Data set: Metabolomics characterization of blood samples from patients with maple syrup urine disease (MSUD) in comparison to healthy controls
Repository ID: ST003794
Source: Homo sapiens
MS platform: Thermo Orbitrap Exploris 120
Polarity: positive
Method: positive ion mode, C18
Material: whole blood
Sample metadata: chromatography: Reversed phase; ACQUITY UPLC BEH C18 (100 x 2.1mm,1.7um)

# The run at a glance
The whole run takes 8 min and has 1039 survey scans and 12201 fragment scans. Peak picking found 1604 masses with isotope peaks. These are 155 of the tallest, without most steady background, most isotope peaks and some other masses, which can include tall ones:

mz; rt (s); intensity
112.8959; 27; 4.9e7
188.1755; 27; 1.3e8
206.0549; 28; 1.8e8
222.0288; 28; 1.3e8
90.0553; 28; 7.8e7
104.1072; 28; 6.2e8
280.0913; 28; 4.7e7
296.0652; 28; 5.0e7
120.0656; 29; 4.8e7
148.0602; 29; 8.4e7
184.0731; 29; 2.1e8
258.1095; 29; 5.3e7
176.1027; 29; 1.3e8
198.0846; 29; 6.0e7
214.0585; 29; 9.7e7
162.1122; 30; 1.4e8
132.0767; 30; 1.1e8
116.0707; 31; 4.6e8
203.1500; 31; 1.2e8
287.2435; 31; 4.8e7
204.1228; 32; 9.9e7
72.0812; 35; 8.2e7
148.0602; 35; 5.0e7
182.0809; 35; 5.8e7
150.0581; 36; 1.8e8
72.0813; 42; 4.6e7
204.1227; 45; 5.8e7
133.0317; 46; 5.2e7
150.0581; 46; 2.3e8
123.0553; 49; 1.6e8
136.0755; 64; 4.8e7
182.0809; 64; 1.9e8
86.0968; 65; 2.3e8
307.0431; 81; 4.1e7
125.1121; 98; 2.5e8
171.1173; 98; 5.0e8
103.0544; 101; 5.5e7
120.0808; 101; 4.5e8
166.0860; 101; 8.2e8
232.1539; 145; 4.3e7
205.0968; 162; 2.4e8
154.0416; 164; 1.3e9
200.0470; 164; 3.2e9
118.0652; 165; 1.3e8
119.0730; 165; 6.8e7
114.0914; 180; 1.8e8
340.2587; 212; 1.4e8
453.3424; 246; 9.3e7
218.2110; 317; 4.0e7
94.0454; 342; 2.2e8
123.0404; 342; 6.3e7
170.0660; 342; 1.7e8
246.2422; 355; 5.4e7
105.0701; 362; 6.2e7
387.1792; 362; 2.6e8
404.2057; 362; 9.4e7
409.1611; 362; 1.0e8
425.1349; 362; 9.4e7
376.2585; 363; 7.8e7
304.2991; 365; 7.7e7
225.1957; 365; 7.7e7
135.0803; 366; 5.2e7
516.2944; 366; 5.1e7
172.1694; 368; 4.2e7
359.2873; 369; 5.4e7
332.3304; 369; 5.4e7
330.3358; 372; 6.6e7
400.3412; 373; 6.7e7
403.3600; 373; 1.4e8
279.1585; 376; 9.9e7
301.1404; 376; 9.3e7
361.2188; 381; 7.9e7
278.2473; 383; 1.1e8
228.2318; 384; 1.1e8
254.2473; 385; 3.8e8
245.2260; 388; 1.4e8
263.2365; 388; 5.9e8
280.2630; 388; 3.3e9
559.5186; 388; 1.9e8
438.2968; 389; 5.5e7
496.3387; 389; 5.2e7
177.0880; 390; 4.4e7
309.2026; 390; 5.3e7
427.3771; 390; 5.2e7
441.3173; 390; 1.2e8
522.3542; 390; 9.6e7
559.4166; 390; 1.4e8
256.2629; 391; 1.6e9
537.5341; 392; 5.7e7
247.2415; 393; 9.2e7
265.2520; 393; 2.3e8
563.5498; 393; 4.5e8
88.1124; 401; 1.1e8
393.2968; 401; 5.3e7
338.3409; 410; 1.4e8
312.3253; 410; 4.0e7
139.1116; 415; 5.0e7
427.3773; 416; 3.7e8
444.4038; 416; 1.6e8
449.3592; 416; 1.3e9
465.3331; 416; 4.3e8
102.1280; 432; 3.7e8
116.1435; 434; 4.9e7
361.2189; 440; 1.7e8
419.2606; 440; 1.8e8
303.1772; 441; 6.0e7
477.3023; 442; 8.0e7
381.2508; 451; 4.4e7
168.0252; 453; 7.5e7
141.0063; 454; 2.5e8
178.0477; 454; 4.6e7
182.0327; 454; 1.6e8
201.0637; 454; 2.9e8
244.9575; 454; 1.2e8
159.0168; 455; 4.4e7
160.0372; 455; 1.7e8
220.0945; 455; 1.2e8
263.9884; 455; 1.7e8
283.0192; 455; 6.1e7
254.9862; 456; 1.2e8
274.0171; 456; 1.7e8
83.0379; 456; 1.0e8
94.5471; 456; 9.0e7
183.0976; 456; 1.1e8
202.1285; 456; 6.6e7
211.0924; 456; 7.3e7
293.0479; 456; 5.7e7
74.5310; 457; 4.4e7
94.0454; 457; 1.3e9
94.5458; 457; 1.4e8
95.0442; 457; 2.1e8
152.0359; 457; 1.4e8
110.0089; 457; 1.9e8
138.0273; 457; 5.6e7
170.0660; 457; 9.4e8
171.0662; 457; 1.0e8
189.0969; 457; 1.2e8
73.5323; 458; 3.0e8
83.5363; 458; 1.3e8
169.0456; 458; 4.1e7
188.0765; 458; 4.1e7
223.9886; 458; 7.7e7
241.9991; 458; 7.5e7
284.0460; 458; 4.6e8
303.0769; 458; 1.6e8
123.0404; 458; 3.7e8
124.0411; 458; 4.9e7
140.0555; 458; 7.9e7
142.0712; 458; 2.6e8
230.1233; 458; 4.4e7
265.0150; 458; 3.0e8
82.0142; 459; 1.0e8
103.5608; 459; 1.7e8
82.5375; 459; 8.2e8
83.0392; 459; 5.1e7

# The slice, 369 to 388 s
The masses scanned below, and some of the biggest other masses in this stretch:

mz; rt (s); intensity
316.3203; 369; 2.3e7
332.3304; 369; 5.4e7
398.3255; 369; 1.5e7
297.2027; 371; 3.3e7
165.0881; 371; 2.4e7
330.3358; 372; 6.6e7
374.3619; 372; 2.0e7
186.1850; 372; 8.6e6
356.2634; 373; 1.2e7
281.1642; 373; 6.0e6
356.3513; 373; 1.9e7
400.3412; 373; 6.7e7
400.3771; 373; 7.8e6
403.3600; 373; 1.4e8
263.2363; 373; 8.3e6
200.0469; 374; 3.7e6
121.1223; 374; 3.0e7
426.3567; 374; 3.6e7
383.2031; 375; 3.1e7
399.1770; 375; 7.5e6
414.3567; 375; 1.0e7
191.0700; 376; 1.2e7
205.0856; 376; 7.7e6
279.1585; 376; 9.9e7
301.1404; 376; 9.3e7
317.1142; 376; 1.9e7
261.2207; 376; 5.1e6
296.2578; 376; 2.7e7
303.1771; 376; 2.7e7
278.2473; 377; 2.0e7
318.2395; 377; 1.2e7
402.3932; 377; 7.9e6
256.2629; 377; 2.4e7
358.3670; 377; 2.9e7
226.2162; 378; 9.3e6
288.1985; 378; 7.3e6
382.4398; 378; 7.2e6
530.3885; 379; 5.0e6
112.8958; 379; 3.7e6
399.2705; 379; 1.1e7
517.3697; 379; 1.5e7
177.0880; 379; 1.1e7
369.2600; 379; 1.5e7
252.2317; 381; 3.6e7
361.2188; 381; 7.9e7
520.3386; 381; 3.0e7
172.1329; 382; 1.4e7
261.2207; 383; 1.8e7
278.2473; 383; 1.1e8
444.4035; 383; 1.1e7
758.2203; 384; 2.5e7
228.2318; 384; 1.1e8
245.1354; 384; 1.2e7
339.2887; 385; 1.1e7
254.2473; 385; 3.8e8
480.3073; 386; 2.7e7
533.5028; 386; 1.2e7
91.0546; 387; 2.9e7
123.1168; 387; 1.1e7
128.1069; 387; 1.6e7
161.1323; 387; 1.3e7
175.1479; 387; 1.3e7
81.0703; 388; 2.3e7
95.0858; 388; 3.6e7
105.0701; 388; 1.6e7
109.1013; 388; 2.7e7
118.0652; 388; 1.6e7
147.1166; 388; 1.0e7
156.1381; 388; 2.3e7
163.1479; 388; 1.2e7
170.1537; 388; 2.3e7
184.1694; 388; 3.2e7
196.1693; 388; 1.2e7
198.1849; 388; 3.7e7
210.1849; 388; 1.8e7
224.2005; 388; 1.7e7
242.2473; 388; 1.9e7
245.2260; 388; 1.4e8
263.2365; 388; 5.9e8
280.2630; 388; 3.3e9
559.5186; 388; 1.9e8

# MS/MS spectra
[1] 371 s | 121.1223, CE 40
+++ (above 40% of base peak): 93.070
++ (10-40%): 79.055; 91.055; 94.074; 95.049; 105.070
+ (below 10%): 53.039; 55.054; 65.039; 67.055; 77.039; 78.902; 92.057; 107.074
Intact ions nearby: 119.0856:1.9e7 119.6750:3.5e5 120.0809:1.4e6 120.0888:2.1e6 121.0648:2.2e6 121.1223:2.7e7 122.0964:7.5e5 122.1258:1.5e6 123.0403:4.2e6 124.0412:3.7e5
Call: Unassigned.

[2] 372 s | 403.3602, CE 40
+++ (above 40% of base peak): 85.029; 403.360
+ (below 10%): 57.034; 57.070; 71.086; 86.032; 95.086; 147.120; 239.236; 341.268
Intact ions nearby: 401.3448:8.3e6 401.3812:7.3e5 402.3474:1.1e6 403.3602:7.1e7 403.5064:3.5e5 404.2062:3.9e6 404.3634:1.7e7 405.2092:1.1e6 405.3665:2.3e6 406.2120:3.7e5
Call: Small ions: 85.029 C4H5O2+. Tentative formulas, best first: C24H51O2S+ 0.08.

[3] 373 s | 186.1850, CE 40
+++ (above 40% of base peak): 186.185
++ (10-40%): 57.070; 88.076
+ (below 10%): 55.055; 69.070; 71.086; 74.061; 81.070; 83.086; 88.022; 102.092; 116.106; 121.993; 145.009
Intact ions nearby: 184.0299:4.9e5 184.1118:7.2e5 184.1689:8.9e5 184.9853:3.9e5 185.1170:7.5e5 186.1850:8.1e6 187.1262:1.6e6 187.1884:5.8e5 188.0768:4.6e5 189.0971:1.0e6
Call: Likely undecanamide, CCCCCCCCCCC(N)=O or a close isomer (C11H23NO, [M+H]+). (p = 0.71).
Annotated peaks:
  55.055 C4H7+
  57.070 C4H9+
  69.070 C5H9+
  71.086 C5H11+
  74.061 C3H8NO+
  81.070 C6H9+
  83.086 C6H11+
  88.076 C4H10NO+ (C7H14 lost)
  102.092 C5H12NO+ (C6H12 lost)
  116.106 C6H14NO+ (C5H10 lost)
  186.185 C11H24NO+ (precursor)

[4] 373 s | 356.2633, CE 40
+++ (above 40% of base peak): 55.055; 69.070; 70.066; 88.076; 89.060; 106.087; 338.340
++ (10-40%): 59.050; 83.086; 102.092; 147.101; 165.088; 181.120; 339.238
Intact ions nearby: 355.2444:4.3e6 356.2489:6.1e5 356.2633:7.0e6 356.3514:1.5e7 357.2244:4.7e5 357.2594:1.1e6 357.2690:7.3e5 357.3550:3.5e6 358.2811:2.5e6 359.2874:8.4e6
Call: Best ion formula, uncertain: C16H38NO7+. (p = 0.53) The spectrum may be mixed.
Annotated peaks:
  55.055 C4H7+
  59.050 C3H7O+
  69.070 C5H9+
  83.086 C6H11+
  89.060 C4H9O2+
  147.101 C7H15O3+
  339.238 C16H35O7+ (NH3 lost)

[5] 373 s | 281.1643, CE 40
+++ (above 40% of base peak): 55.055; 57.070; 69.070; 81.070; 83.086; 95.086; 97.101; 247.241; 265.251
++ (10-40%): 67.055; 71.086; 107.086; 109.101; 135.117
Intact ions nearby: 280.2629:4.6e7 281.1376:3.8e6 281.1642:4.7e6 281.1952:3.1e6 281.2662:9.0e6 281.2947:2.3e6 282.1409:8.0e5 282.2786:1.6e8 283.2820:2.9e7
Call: Tentative formulas, best first: C18H21N2O+ 0.65. Top candidate: [M+H]+ of C18H20N2O. Assuming C18H21N2O+: fragments: 135.117 C10H15+, 109.101 C8H13+, 107.086 C8H11+, 97.101 C7H13+, 95.086 C7H11+, 83.086 C6H11+, 81.070 C6H9+, 71.086 C5H11+, 69.070 C5H9+, 67.055 C5H7+, 57.070 C4H9+, 55.055 C4H7+. The spectrum may be mixed.

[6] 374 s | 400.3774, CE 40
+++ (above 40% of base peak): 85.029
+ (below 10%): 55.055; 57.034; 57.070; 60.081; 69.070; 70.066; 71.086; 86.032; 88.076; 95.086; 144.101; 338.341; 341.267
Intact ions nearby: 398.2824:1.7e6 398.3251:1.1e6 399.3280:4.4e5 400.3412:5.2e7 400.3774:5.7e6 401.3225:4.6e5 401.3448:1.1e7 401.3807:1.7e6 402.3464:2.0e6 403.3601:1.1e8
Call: Tentative formulas, best first: C24H50NO3+ 0.94. Top candidate: [M+H]+ of C24H49NO3. Assuming C24H50NO3+: assigned product ions: 338.341 C22H44NO+, 85.029 C4H5O2+, 60.081 C3H10N+. The spectrum may be mixed.

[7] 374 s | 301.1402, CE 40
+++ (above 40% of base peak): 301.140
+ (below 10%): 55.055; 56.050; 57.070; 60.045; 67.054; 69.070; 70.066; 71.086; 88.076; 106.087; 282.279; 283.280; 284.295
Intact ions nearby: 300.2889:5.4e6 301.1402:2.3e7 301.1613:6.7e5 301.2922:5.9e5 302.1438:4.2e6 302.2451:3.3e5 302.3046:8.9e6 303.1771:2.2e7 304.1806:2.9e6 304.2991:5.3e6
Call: Small ions: 106.087 C4H12NO2+, 88.076 C4H10NO+, 71.086 C5H11+, 70.066 C4H8N+, 69.070 C5H9+, 67.054 C5H7+, 60.045 C2H6NO+, 57.070 C4H9+, 56.050 C3H6N+, 55.055 C4H7+. Often a marker: 70.066 (proline immonium); isomers are possible.

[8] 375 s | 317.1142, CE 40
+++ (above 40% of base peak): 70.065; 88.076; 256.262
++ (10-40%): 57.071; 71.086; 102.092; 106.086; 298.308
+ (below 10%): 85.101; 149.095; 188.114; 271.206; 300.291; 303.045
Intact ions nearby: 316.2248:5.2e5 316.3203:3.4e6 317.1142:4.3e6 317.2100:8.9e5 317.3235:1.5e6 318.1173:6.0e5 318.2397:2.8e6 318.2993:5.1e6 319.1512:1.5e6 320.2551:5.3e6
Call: Small ions: 106.086 C4H12NO2+, 102.092 C5H12NO+, 88.076 C4H10NO+, 85.101 C6H13+, 71.086 C5H11+, 70.065 C4H8N+. Often a marker: 70.065 (proline immonium); isomers are possible. The spectrum may be mixed.

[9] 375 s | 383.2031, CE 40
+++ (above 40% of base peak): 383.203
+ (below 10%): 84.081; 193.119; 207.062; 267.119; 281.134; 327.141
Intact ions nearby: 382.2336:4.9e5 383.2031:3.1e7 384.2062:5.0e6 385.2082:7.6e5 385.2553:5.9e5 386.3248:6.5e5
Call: Neutral losses: C4H8 to 327.141. Small ions: 84.081 C5H10N+.

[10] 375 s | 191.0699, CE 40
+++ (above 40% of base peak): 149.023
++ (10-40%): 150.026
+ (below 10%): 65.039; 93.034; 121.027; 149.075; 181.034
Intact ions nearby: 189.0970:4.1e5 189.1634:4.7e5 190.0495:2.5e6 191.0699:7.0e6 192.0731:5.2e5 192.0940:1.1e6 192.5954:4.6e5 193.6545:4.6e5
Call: Best ion formula, uncertain: C11H11O3+. (p = 0.81).
Annotated peaks:
  149.023 C8H5O3+ (C3H6 lost)

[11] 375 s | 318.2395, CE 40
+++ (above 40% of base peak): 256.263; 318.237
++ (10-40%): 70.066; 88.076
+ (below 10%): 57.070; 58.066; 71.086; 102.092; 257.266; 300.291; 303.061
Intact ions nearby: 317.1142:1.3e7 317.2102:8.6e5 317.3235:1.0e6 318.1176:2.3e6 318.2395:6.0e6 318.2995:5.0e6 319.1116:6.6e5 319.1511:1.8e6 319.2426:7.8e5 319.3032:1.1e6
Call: Small ions: 102.092 C5H12NO+, 88.076 C4H10NO+, 70.066 C4H8N+, 57.070 C4H9+. Often a marker: 70.066 (proline immonium); isomers are possible. The spectrum may be mixed.

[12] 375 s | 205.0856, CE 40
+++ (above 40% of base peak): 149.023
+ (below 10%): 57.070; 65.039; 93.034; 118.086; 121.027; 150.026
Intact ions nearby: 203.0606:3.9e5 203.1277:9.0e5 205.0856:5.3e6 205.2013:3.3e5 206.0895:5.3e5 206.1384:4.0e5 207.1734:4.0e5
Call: [M+H-H2O]+ of C12H14O4, probably Monobutyl phthalate, CCCCOC(=O)c1ccccc1C(=O)O. (p = 0.82). Likely class: Benzene and substituted derivatives.
Annotated peaks:
  57.070 C4H9+ from *CCCC
  149.023 C8H5O3+ from *C(=O)c1ccccc1C(=O)O
Structure candidates for C12H14O4 [M+H-H2O]+, most likely first:
  Monobutyl phthalate, CCCCOC(=O)c1ccccc1C(=O)O, p=82%
  something else, p=18%

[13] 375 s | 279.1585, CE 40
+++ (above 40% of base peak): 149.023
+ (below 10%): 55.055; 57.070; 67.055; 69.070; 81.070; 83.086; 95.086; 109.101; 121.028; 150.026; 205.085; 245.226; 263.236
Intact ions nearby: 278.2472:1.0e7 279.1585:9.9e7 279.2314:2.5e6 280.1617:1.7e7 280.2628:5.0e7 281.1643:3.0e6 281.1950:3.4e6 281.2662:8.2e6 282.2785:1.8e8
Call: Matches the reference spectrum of Dibutyl phthalate. Formula C16H22O4, ion [M+H]+, structure CCCCOC(=O)c1ccccc1C(=O)OCCCC. Ambiguous: Diisobutyl phthalate (CC(C)COC(=O)c1ccccc1C(=O)OCC(C)C) fits too.
Annotated peaks:
  55.055 C4H7+
  57.070 C4H9+
  67.055 C5H7+
  69.070 C5H9+
  81.070 C6H9+
  95.086 C7H11+
  109.101 C8H13+
  121.028 C7H5O2+
  149.023 C8H5O3+

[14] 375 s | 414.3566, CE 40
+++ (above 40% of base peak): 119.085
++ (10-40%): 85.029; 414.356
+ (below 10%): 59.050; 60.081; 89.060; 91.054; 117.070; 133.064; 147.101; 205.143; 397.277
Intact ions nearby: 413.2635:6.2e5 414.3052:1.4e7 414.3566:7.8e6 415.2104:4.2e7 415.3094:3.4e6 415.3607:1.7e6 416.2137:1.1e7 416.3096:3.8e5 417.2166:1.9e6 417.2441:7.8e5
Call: Best ion formula, uncertain: C24H48NO4+. (p = 0.75) The spectrum may be mixed.
Annotated peaks:
  85.029 C4H5O2+
  91.054 C7H7+
  119.085 C9H11+
  414.356 C24H48NO4+ (precursor)

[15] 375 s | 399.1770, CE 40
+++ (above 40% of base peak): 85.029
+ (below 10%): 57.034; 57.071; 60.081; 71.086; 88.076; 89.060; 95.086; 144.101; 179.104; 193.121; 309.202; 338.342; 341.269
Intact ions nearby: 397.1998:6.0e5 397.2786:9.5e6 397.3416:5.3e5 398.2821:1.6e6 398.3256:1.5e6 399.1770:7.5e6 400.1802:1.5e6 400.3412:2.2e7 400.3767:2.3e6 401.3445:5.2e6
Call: [M+K]+ of C18H32O7, probably Tributyl citrate, CCCCOC(=O)CC(O)(CC(=O)OCCCC)C(=O)OCCCC. (p = 0.77). Likely class: Carboxylic acids and derivatives. This ion alone may not settle the call.
Annotated peaks:
  85.029 C4H5O2+

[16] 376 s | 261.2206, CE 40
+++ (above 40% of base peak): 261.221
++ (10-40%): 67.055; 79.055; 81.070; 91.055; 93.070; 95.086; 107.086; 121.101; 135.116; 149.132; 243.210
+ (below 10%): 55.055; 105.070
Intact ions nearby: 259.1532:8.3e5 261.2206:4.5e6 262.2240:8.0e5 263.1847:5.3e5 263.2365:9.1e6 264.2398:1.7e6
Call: Ion formula C18H29O+; adduct and structure open. (p = 1.00).
Annotated peaks:
  55.055 C4H7+
  67.055 C5H7+
  79.055 C6H7+
  81.070 C6H9+
  91.055 C7H7+
  93.070 C7H9+
  95.086 C7H11+
  105.070 C8H9+
  107.086 C8H11+
  121.101 C9H13+
  135.116 C10H15+
  149.132 C11H17+
  243.210 C18H27+ (H2O lost)
  261.221 C18H29O+ (precursor)

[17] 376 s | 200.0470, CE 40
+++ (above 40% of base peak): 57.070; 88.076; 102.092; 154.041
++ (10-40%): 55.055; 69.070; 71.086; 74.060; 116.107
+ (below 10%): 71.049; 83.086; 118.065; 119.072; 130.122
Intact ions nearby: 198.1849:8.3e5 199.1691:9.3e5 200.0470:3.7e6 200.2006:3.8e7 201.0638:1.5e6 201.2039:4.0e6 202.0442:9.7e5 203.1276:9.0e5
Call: C9H11ClNO2+; most likely C9H10ClNO2 as [M+H]+. No structure assigned. (p = 0.97) The spectrum may be mixed.
Annotated peaks:
  55.055 C4H7+
  57.070 C4H9+
  69.070 C5H9+
  71.049 C4H7O+
  74.060 C3H8NO+
  83.086 C6H11+
  118.065 C8H8N+ (CH3ClO2 lost)
  154.041 C8H9ClN+ (CH2O2 lost)
Structure candidates for C9H10ClNO2 [M+H]+, most likely first:
  Fenclonine, NC(Cc1ccc(Cl)cc1)C(=O)O, p=26%
  2-Chloro-phenylalanine, NC(Cc1ccccc1Cl)C(=O)O, p=10%
  3-chloro-phenylalanine, NC(Cc1cccc(Cl)c1)C(=O)O, p=10%
  something else, p=54%

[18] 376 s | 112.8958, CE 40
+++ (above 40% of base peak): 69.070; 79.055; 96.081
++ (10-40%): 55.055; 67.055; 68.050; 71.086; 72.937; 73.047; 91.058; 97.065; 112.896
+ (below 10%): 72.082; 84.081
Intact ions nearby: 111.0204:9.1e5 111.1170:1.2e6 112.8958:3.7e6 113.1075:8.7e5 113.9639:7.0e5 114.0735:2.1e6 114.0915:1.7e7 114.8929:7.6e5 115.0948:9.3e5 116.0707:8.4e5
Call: No annotation.

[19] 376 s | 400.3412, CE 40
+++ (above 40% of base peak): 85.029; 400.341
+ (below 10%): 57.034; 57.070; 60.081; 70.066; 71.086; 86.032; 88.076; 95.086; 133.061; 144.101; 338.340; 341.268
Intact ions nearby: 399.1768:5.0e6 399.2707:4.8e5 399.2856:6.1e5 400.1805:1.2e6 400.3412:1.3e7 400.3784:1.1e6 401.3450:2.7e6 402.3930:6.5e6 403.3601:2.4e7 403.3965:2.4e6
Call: Ion formula C23H46NO4+; adduct and structure open. (p = 1.00). Likely class: Fatty Acyls.
Annotated peaks:
  60.081 C3H10N+
  85.029 C4H5O2+
  341.268 C20H37O4+ (C3H9N lost)
  400.341 C23H46NO4+ (precursor)

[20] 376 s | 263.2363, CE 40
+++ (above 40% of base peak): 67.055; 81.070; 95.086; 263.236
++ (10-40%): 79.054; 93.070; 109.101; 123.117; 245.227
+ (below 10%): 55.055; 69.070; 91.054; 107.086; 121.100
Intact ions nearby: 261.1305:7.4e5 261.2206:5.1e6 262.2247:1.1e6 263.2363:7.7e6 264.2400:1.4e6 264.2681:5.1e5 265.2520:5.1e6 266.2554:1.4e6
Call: Ion formula C18H31O+; adduct and structure open. (p = 1.00). Likely class: Fatty Acyls.
Annotated peaks:
  55.055 C4H7+
  67.055 C5H7+
  69.070 C5H9+
  79.054 C6H7+
  81.070 C6H9+
  91.054 C7H7+
  93.070 C7H9+
  95.086 C7H11+
  107.086 C8H11+
  109.101 C8H13+
  121.100 C9H13+
  123.117 C9H15+
  245.227 C18H29+ (H2O lost)
  263.236 C18H31O+ (precursor)

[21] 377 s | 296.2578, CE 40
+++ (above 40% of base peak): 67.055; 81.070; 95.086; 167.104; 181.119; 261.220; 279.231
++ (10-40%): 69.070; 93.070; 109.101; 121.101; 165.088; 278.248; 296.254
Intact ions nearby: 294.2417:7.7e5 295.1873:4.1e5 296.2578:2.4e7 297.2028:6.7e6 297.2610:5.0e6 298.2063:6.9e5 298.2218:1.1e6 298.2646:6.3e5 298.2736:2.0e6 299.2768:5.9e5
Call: Ion formula C18H34NO2+; adduct and structure open. (p = 0.98).
Annotated peaks:
  67.055 C5H7+
  69.070 C5H9+
  81.070 C6H9+
  93.070 C7H9+
  95.086 C7H11+
  109.101 C8H13+
  121.101 C9H13+
  278.248 C18H32NO+ (H2O lost)
  279.231 C18H31O2+ (NH3 lost)

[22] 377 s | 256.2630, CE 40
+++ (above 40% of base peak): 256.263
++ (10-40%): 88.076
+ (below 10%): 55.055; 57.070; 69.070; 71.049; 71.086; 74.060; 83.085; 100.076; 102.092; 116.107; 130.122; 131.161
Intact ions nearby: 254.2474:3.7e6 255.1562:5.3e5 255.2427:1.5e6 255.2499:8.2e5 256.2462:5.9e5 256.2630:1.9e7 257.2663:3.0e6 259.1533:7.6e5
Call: Level 2: Palmitamide | C16H33NO | [M+H]+ | CCCCCCCCCCCCCCCC(N)=O The spectrum does not place double bonds or branches.
Annotated peaks:
  55.055 C4H7+
  57.070 C4H9+
  69.070 C5H9+
  71.049 C4H7O+
  71.086 C5H11+
  74.060 C3H8NO+
  83.085 C6H11+
  88.076 C4H10NO+
  100.076 C5H10NO+
  102.092 C5H12NO+
  116.107 C6H14NO+
  256.263 C16H34NO+ (precursor)

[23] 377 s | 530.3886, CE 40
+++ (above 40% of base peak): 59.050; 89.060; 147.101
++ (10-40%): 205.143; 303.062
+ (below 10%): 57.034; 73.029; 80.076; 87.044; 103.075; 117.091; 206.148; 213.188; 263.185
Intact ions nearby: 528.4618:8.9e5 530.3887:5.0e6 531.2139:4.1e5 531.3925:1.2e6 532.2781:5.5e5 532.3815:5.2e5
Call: C25H56NO10+; most likely C25H52O10 as [M+NH4]+. No structure assigned. (p = 0.96).
Annotated peaks:
  57.034 C3H5O+
  59.050 C3H7O+
  87.044 C4H7O2+
  89.060 C4H9O2+
  103.075 C5H11O2+
  117.091 C6H13O2+
  147.101 C7H15O3+
  205.143 C10H21O4+
  263.185 C13H27O5+
Structure candidates for C25H52O10 [M+NH4]+, most likely first:
  CC(CO)OCC(C)OCC(C)OCC(C)OCC(C)OCC(C)OCC(C)OCCOCCO (in silico), p=8%
  COCC(O)COC(C)COC(C)COC(C)COC(C)COC(C)COC(C)COC(C)CO, p=3%
  something else, p=89%

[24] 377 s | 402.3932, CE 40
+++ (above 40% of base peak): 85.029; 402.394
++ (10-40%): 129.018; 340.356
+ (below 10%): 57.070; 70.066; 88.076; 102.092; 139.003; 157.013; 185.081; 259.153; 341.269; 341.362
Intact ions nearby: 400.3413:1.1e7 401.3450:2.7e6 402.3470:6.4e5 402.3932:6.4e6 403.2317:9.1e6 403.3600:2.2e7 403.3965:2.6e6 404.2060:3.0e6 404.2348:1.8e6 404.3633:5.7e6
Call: Best ion formula, uncertain: C24H52NO3+. This spectrum alone may not be enough to confirm it. (p = 0.78).
Annotated peaks:
  57.070 C4H9+
  70.066 C4H8N+
  85.029 C4H5O2+
  88.076 C4H10NO+
  102.092 C5H12NO+
  340.356 C22H46NO+ (C2H6O2 lost)
  402.394 C24H52NO3+ (precursor)

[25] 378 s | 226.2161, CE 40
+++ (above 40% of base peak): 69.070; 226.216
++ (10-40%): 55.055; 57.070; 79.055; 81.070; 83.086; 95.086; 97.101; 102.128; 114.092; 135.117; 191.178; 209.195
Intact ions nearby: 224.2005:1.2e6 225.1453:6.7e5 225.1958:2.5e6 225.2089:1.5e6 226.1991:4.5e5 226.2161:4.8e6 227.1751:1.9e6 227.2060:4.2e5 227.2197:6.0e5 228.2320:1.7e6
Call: Ion formula C14H28NO+; adduct and structure open. (p = 1.00). Likely class: Fatty Acyls.
Annotated peaks:
  55.055 C4H7+
  57.070 C4H9+
  69.070 C5H9+
  79.055 C6H7+
  81.070 C6H9+
  83.086 C6H11+
  95.086 C7H11+
  97.101 C7H13+
  102.128 C6H16N+
  114.092 C6H12NO+
  226.216 C14H28NO+ (precursor)

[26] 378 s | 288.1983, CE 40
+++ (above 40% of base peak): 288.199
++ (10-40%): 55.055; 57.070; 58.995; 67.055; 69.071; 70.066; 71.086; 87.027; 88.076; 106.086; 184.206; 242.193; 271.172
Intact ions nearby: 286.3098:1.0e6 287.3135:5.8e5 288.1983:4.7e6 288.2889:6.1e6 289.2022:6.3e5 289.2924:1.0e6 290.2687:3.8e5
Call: [M+H]+ of C15H29NO2S; a weak lead is 2-undecyl-1,3-thiazolidine-4-carboxylic Acid, CCCCCCCCCCCC1NC(C(=O)O)CS1 or something close to it. (p = 0.56) Likely class: Carboxylic acids and derivatives. The spectrum may be mixed.
Annotated peaks:
  55.055 C4H7+
  57.070 C4H9+
  58.995 C2H3S+
  67.055 C5H7+
  69.071 C5H9+
  70.066 C4H8N+
  71.086 C5H11+
  87.027 C4H7S+
  88.076 C4H10NO+
  106.086 C4H12NO2+
  184.206 C12H26N+
  242.193 C14H28NS+ (CH2O2 lost)
  271.172 C15H27O2S+ (NH3 lost)
  288.199 C15H30NO2S+ (precursor)

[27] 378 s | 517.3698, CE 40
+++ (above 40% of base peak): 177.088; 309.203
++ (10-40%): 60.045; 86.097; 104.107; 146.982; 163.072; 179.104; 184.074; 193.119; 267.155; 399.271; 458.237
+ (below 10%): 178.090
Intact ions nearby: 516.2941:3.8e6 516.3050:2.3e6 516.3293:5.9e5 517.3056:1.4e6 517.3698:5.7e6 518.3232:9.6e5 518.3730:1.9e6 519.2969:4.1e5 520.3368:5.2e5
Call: Small ions: 104.107 C5H14NO+, 86.097 C5H12N+, 60.045 C2H6NO+. Often a marker: 104.107 (choline); isomers are possible.

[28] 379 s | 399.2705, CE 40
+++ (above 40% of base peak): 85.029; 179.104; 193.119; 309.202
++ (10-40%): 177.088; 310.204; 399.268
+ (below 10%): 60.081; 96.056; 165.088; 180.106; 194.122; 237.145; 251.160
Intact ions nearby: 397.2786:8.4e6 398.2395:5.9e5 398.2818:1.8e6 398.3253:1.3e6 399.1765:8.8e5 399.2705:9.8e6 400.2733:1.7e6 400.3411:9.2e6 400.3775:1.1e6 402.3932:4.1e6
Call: Small ions: 96.056 C4H6N3+, 85.029 C4H5O2+, 60.081 C3H10N+. Often a marker: 85.029 (the acylcarnitine marker); isomers are possible. Tentative formulas, best first: C18H35N6O4+ 0.39.

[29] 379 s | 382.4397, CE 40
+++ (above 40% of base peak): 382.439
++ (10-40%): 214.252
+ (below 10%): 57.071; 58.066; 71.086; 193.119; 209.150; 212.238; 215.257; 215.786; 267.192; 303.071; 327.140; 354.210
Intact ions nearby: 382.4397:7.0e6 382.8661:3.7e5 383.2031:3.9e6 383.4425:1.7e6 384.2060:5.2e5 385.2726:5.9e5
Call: C26H56N+; most likely C26H56N as [M]+. No structure assigned. (p = 0.90).
Annotated peaks:
  57.071 C4H9+
  58.066 C3H8N+
  71.086 C5H11+
  212.238 C14H30N+
  214.252 C14H32N+
  382.439 C26H56N+ (precursor)

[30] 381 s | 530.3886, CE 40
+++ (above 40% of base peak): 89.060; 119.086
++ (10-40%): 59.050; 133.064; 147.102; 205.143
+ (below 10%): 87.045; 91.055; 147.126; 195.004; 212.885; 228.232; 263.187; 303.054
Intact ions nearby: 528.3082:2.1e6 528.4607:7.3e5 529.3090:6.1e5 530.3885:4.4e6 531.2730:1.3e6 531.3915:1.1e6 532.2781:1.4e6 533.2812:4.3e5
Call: Best ion formula, uncertain: C25H56NO10+. (p = 0.69).
Annotated peaks:
  59.050 C3H7O+
  87.045 C4H7O2+
  89.060 C4H9O2+
  91.055 C7H7+
  119.086 C9H11+
  133.064 C9H9O+
  147.102 C7H15O3+
  205.143 C10H21O4+
Structure candidates for C25H52O10 [M+NH4]+, most likely first:
  CC(CO)OCC(C)OCC(C)OCC(C)OCC(C)OCC(C)OCC(C)OCCOCCO (in silico), p=9%
  COCC(O)COC(C)COC(C)COC(C)COC(C)COC(C)COC(C)COC(C)CO, p=7%
  something else, p=84%

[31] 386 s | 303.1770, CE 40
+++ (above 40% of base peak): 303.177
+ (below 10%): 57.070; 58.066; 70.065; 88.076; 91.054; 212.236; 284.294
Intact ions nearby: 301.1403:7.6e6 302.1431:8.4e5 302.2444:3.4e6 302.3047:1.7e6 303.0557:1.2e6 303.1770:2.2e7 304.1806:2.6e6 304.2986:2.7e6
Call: Small ions: 91.054 C7H7+, 88.076 C4H10NO+, 70.065 C4H8N+, 57.070 C4H9+. Often a marker: 91.054 (benzyl or tropylium), 70.065 (proline immonium); isomers are possible.

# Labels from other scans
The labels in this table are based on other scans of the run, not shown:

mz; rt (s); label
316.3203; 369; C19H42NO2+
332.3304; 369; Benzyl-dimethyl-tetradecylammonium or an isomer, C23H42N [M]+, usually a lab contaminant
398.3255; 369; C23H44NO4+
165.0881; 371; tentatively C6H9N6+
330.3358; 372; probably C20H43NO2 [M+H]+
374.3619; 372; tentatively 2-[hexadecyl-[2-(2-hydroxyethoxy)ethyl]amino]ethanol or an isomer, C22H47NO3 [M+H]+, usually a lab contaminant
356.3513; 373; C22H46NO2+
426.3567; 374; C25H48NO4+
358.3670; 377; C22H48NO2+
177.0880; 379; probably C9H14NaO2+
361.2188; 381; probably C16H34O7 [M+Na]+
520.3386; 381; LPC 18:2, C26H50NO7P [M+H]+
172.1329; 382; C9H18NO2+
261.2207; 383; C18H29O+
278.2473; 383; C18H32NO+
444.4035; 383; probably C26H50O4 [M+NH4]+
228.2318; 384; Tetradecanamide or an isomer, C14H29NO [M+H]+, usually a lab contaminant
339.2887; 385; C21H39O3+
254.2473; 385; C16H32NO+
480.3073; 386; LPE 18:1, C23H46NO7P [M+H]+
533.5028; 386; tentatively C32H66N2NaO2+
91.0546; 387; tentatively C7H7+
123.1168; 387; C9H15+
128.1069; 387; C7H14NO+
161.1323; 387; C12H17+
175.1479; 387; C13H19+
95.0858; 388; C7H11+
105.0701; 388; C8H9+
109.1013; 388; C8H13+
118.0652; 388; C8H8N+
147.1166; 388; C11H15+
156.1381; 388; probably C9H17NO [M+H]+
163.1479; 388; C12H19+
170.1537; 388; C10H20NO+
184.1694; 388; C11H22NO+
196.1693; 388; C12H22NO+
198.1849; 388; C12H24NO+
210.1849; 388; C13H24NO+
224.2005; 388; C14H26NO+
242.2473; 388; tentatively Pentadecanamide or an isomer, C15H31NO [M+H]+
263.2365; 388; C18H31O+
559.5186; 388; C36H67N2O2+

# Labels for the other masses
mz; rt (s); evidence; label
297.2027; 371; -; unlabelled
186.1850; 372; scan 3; likely undecanamide or an isomer, C11H23NO [M+H]+
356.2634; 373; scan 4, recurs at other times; tentatively C16H38NO7+ (the spectrum may be mixed) (perhaps background, or a peak's tail)
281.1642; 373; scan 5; unlabelled
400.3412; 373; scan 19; C23H46NO4+
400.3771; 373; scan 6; unlabelled
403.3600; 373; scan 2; unlabelled
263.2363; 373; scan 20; C18H31O+
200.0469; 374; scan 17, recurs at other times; probably C9H10ClNO2 [M+H]+ (the spectrum may be mixed) (perhaps background, or a peak's tail)
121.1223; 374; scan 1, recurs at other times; unlabelled (perhaps background, or a peak's tail)
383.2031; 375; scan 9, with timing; probably [M+Na]+ of the molecule that gives 399.1770 (likely Tributyl citrate), usually a lab contaminant
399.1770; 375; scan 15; likely Tributyl citrate, C18H32O7 [M+K]+, usually a lab contaminant
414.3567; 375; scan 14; tentatively C24H48NO4+ (the spectrum may be mixed)
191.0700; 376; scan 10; tentatively C11H11O3+
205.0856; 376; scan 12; likely Monobutyl phthalate, C12H14O4 [M+H-H2O]+, usually a lab contaminant
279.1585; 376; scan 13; putatively Dibutyl phthalate or an isomer, C16H22O4 [M+H]+, usually a lab contaminant
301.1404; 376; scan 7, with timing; probably [M+Na]+ of the molecule that gives 279.1585 (putatively Dibutyl phthalate or an isomer), usually a lab contaminant
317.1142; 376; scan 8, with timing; probably [M+K]+ of the molecule that gives 279.1585 (putatively Dibutyl phthalate or an isomer), usually a lab contaminant
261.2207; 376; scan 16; C18H29O+
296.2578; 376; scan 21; C18H34NO2+, which with 318.2395 and 278.2473 fits [M+H]+ of C18H33NO2
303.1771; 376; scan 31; unlabelled
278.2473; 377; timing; probably [M+H-H2O]+ of the molecule that gives 296.2578 (C18H33NO2)
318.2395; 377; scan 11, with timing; probably [M+Na]+ of the molecule that gives 296.2578 (C18H33NO2)
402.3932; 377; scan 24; tentatively C24H52NO3+
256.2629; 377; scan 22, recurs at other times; putatively Palmitamide or an isomer, C16H33NO [M+H]+, usually a lab contaminant (perhaps background, or a peak's tail)
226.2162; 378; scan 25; C14H28NO+
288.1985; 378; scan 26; tentatively 2-undecyl-1,3-thiazolidine-4-carboxylic Acid or an isomer, C15H29NO2S [M+H]+ (the spectrum may be mixed)
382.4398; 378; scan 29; probably C26H56N [M]+
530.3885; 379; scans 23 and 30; probably C25H52O10 [M+NH4]+
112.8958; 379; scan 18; unlabelled
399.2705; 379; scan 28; unlabelled
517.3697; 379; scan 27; unlabelled
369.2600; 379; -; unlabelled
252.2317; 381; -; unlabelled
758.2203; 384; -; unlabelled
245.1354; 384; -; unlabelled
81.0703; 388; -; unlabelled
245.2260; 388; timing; probably [M+H-H2O]+ of the molecule that gives 263.2365 (C18H30O)
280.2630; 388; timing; probably [M+NH4]+ of the molecule that gives 263.2365 (C18H30O)

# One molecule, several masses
- At 375 s, 2 masses probably come from one molecule, likely Tributyl citrate (C18H32O7), usually a lab contaminant: 399.1770 [M+K]+ and 383.2031 [M+Na]+.
- At 376 s, 3 masses probably come from one molecule, putatively Dibutyl phthalate or an isomer (C16H22O4), usually a lab contaminant: 279.1585 [M+H]+, 301.1404 [M+Na]+ and 317.1142 [M+K]+.
- At 376 s, 3 masses probably come from one molecule, C18H33NO2: 296.2578 [M+H]+, 318.2395 [M+Na]+ and 278.2473 [M+H-H2O]+.
- At 388 s, 3 masses probably come from one molecule, C18H30O: 263.2365 [M+H]+, 280.2630 [M+NH4]+ and 245.2260 [M+H-H2O]+.